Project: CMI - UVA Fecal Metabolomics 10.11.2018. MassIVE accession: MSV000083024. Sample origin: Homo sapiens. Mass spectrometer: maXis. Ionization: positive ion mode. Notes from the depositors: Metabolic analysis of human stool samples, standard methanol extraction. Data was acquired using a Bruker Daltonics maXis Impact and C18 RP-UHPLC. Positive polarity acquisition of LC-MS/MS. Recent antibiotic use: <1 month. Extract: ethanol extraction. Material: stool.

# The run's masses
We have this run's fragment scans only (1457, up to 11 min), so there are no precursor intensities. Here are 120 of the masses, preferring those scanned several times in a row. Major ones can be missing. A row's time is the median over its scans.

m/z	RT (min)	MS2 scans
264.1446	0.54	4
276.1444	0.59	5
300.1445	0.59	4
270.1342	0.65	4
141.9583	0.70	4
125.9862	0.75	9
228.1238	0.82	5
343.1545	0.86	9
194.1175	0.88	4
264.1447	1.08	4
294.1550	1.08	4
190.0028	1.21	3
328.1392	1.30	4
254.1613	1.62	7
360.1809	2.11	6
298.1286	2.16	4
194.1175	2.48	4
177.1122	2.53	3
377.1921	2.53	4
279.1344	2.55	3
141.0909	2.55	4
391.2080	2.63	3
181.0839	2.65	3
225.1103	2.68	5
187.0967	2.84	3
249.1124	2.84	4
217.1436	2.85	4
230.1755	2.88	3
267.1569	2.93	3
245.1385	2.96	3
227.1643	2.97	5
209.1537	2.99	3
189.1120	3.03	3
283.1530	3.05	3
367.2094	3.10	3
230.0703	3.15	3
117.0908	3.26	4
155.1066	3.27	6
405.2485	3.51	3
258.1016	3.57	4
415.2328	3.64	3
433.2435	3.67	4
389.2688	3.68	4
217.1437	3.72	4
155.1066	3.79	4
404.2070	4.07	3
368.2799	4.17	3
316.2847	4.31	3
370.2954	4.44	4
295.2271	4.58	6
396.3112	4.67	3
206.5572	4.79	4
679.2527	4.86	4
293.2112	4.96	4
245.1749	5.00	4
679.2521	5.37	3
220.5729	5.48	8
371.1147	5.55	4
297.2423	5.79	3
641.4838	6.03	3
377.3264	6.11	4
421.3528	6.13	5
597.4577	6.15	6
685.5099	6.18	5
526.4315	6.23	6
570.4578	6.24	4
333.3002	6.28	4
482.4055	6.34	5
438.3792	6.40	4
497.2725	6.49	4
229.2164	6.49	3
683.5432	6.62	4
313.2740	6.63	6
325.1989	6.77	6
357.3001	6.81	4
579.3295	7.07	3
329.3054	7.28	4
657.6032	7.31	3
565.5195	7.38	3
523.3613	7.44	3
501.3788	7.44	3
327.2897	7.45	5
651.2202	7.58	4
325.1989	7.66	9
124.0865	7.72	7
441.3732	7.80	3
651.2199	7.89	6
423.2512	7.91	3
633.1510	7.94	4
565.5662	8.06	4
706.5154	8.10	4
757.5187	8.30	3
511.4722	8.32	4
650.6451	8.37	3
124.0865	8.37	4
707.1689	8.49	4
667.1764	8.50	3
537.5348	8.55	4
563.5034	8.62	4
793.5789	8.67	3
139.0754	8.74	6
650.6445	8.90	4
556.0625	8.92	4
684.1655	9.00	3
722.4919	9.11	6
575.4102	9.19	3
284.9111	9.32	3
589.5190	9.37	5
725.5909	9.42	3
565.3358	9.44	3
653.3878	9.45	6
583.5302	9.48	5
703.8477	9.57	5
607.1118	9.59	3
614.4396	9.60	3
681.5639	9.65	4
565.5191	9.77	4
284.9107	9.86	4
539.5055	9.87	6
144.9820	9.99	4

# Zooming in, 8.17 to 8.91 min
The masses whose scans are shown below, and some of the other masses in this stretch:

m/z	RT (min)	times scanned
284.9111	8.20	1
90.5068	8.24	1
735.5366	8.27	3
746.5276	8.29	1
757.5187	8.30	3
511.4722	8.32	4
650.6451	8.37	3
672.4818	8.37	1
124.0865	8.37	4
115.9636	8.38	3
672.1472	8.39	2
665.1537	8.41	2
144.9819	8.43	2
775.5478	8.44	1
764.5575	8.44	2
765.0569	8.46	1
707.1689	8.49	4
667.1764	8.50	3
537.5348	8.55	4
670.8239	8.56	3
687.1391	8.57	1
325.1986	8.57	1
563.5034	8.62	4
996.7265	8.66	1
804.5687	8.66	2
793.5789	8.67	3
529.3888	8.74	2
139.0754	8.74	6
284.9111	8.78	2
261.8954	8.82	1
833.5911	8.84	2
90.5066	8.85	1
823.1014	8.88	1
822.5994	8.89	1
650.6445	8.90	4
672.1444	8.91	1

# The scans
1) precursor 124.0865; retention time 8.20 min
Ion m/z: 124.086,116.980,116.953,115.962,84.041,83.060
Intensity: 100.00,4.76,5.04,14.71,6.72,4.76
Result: The ion is C6H10N3+. A better scan would help confirm this.

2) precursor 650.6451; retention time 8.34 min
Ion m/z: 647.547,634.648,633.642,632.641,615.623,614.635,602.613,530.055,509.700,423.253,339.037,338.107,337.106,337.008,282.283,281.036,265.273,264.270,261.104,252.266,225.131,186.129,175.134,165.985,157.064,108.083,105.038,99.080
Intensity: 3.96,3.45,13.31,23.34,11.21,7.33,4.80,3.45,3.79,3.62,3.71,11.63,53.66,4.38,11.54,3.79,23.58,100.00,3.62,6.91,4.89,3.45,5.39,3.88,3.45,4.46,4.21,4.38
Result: The ion is C42H84NO3+. A better scan would help confirm this.

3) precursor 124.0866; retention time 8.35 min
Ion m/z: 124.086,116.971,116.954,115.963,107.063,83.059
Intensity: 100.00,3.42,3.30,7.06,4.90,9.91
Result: The ion is C6H10N3+. A better scan would help confirm this.

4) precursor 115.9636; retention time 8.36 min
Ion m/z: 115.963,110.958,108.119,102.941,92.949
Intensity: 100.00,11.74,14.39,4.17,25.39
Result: Reads as inorganic or metal-containing ion. Estimated probability 0.65.

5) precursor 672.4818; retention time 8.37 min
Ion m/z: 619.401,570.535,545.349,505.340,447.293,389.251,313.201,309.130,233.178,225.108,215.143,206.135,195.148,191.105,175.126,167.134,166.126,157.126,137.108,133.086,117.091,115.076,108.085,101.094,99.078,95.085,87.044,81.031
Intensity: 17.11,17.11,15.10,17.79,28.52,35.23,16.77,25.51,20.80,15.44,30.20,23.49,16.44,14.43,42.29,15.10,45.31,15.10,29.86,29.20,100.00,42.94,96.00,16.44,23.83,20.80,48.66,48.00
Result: By mass alone: 117.091 C6H13O2+, 95.085 C7H11+, 87.044 C4H7O2+.

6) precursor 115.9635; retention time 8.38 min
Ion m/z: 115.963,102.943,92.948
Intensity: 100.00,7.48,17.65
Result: Reads as inorganic or metal-containing ion. A better scan would help confirm this. Estimated probability 0.78.

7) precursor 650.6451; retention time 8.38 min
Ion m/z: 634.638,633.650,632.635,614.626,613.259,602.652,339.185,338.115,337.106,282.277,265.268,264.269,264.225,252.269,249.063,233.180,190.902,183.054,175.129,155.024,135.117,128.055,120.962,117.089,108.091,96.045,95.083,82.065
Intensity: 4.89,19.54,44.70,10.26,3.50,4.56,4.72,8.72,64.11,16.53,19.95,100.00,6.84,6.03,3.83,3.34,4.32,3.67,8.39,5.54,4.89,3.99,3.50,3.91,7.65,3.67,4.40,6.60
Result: Ion C42H84NO3+, likely [M+H]+ of C42H83NO3; structure open. A better scan would help confirm this. Estimated probability 0.75.
Annotated peaks:
- 82.065 = C5H8N+
- 135.117 = C10H15+
- 264.269 = C18H34N+
- 632.635 = C42H82NO2+ (H2O lost)

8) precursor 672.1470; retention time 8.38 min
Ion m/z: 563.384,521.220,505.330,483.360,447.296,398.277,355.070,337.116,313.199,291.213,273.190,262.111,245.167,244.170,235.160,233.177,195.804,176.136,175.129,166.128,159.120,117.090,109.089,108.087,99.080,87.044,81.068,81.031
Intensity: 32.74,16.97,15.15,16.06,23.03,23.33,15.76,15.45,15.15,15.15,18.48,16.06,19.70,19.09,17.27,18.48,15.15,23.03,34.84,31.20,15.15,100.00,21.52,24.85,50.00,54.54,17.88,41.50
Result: By mass alone: 99.080 C6H11O+, 87.044 C4H7O2+.

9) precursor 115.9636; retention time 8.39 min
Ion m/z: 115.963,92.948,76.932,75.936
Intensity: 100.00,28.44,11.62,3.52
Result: Reads as inorganic or metal-containing ion. A better scan would help confirm this. Estimated probability 0.67.

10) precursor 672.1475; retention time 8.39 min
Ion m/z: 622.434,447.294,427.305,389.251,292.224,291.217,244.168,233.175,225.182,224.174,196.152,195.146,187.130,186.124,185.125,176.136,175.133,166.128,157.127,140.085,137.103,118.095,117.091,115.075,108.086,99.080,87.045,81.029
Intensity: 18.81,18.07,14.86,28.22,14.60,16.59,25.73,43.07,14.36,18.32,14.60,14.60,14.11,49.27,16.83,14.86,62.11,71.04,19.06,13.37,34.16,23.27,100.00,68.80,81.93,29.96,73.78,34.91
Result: By mass alone: 117.091 C6H13O2+, 115.075 C6H11O2+, 99.080 C6H11O+.

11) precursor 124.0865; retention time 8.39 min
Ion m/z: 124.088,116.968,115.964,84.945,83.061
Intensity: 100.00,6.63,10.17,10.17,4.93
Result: The ion is C6H10N3+. A better scan would help confirm this.

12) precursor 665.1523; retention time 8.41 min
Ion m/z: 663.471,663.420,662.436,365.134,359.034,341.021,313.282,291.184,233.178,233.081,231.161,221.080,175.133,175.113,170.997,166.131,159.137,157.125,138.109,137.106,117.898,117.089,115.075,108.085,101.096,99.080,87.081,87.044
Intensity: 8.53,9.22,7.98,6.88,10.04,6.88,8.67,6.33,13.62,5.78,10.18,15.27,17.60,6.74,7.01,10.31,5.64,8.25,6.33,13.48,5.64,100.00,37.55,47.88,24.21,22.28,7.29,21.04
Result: By mass alone: 159.137 C9H19O2+, 115.075 C6H11O2+, 101.096 C6H13O+, 99.080 C6H11O+, 87.081 C5H11O+, 87.044 C4H7O2+.

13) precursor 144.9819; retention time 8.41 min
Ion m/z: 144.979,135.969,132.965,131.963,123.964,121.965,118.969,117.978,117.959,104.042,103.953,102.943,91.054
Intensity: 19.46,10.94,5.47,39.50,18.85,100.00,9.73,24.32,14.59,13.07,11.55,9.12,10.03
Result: Reads as inorganic or metal-containing ion. Estimated probability 0.80.

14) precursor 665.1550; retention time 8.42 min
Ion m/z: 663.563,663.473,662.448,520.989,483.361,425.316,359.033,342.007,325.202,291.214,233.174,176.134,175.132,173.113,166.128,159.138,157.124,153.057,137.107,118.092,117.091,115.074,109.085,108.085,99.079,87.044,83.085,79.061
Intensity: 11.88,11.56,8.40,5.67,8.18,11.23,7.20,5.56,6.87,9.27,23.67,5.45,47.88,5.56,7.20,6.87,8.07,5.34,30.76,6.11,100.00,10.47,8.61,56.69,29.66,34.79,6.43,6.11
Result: By mass alone: 159.138 C9H19O2+, 117.091 C6H13O2+, 87.044 C4H7O2+, 83.085 C6H11+.

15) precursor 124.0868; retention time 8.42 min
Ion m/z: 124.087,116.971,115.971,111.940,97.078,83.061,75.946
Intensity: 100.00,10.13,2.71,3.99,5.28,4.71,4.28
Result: The ion is C6H10N3+.

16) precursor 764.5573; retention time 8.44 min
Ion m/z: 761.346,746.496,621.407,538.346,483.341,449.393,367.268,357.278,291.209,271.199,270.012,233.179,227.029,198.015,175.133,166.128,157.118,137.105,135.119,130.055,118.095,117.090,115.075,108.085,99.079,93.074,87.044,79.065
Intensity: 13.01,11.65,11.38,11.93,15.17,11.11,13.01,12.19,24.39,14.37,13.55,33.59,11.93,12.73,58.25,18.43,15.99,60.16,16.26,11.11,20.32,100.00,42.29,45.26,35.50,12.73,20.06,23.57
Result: Ion formula probably C44H79NO7P+. A better scan would help confirm this.

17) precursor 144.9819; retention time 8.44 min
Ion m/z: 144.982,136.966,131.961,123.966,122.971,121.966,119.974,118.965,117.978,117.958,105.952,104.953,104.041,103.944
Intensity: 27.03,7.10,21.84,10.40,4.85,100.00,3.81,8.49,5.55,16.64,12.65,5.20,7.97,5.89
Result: Reads as inorganic or metal-containing ion. Estimated probability 0.80.

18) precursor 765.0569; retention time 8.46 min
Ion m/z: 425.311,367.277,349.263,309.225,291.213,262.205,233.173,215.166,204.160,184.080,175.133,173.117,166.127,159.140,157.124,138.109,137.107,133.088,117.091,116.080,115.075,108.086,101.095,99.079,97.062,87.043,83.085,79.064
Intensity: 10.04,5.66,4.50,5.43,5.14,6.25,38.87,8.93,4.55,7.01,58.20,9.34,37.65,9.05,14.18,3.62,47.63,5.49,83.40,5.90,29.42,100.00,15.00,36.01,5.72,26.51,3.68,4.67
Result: By mass alone: 173.117 C9H17O3+, 137.107 C8H13N2+, 117.091 C6H13O2+, 115.075 C6H11O2+.

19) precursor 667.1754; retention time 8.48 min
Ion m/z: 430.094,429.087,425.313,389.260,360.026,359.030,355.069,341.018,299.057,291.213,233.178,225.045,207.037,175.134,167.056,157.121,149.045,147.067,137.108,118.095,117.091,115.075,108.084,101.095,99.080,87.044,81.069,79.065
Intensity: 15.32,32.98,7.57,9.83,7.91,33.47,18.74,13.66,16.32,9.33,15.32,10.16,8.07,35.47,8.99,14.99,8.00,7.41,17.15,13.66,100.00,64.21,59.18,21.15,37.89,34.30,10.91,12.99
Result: Reads as siloxane background ion. A better scan would help confirm this. Estimated probability 0.93.

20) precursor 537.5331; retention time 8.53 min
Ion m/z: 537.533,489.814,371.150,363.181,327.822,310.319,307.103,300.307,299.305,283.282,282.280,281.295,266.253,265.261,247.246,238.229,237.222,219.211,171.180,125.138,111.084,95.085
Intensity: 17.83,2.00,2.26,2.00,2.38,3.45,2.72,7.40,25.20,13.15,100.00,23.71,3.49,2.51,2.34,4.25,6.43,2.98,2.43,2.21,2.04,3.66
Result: The ion is C34H69N2O2+.

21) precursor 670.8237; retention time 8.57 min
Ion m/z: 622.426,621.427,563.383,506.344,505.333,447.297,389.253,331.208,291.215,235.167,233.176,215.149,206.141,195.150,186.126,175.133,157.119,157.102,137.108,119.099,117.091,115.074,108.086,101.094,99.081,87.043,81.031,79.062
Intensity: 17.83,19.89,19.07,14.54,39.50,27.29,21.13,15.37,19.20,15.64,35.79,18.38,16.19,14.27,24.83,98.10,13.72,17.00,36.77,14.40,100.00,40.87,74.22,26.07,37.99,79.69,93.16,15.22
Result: By mass alone: 117.091 C6H13O2+, 99.081 C6H11O+.

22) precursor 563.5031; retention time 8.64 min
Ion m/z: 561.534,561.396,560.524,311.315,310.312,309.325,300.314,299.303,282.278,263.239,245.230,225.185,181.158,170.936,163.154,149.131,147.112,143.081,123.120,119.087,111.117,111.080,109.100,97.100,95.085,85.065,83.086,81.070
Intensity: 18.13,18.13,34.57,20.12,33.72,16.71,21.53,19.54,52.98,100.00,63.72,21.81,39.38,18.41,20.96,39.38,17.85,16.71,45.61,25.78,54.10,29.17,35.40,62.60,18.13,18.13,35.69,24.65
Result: Ion formula probably C36H67O4+. Some main peaks are unassigned, so the spectrum may be mixed.

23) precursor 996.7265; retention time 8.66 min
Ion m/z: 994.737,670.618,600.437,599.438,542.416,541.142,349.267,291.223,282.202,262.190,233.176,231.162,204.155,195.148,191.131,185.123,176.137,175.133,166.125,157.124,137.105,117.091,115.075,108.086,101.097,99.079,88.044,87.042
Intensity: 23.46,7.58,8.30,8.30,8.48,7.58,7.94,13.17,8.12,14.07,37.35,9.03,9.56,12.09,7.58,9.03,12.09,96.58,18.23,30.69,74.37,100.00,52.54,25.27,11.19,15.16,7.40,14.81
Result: By mass alone: 117.091 C6H13O2+, 115.075 C6H11O2+.

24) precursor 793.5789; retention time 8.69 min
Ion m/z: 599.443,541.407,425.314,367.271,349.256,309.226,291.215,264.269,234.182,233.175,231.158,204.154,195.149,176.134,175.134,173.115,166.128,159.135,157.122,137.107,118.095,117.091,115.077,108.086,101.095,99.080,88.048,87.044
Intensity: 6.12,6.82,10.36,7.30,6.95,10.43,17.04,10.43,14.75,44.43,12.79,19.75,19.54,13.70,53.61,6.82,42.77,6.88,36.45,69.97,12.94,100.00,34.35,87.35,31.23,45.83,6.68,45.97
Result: By mass alone: 157.122 C9H17O2+, 137.107 C8H13N2+, 117.091 C6H13O2+, 99.080 C6H11O+, 87.044 C4H7O2+.

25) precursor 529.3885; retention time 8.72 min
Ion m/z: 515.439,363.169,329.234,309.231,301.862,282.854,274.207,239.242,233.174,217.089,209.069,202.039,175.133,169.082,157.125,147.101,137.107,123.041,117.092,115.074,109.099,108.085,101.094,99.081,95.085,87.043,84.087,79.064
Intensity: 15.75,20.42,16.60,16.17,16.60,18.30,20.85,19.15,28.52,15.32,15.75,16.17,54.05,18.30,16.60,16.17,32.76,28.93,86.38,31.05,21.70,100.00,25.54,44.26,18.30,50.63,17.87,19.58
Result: Ion formula probably C33H53O5+. Some main peaks are unassigned, so the spectrum may be mixed.

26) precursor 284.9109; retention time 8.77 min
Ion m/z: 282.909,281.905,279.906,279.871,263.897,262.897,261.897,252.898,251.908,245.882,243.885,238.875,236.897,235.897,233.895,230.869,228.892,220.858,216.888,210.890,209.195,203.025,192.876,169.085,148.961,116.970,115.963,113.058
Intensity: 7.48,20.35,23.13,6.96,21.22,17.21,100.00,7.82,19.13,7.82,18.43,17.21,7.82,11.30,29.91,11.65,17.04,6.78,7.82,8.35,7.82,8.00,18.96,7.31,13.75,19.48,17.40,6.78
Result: Reads as inorganic or metal-containing ion. Estimated probability 0.80.

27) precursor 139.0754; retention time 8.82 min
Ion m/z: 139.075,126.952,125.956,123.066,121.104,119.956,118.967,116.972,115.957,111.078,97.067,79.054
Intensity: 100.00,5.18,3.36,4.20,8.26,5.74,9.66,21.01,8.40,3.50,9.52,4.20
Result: Ion C8H11O2+, likely [M+H]+ of C8H10O2; structure open.

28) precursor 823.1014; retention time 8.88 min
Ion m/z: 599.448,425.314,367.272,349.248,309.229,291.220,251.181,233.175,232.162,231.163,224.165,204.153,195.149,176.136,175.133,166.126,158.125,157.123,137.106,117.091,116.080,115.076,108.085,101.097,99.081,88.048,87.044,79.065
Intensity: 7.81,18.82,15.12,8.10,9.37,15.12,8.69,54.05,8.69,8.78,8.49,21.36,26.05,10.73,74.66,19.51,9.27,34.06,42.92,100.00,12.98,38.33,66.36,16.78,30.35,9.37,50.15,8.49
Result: By mass alone: 117.091 C6H13O2+, 99.081 C6H11O+, 87.044 C4H7O2+.

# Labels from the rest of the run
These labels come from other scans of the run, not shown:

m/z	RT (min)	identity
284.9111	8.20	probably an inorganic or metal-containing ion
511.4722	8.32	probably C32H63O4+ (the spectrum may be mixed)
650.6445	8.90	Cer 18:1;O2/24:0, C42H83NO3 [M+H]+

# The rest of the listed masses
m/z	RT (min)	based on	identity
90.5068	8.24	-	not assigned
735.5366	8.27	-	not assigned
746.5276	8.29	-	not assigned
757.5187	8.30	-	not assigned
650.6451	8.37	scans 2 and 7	probably C42H83NO3 [M+H]+
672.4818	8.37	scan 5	not assigned
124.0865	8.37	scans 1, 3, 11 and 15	probably C6H10N3+
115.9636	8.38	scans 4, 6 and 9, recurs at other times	probably an inorganic or metal-containing ion (perhaps background, or a peak's tail)
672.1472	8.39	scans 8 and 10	not assigned
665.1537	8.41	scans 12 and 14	not assigned
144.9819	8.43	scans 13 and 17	probably an inorganic or metal-containing ion
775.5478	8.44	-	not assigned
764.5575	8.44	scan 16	tentatively C44H79NO7P+
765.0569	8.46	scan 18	not assigned
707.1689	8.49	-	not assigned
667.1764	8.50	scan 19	probably a siloxane background ion
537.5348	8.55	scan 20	probably C34H69N2O2+
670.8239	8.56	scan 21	not assigned
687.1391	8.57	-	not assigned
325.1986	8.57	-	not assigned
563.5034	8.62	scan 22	tentatively C36H67O4+ (the spectrum may be mixed)
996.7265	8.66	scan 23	not assigned
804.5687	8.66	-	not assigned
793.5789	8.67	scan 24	not assigned
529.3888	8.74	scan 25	tentatively C33H53O5+ (the spectrum may be mixed)
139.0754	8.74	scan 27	probably C8H10O2 [M+H]+
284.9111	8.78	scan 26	probably an inorganic or metal-containing ion
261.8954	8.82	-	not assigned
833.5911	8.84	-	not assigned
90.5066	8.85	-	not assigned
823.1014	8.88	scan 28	not assigned
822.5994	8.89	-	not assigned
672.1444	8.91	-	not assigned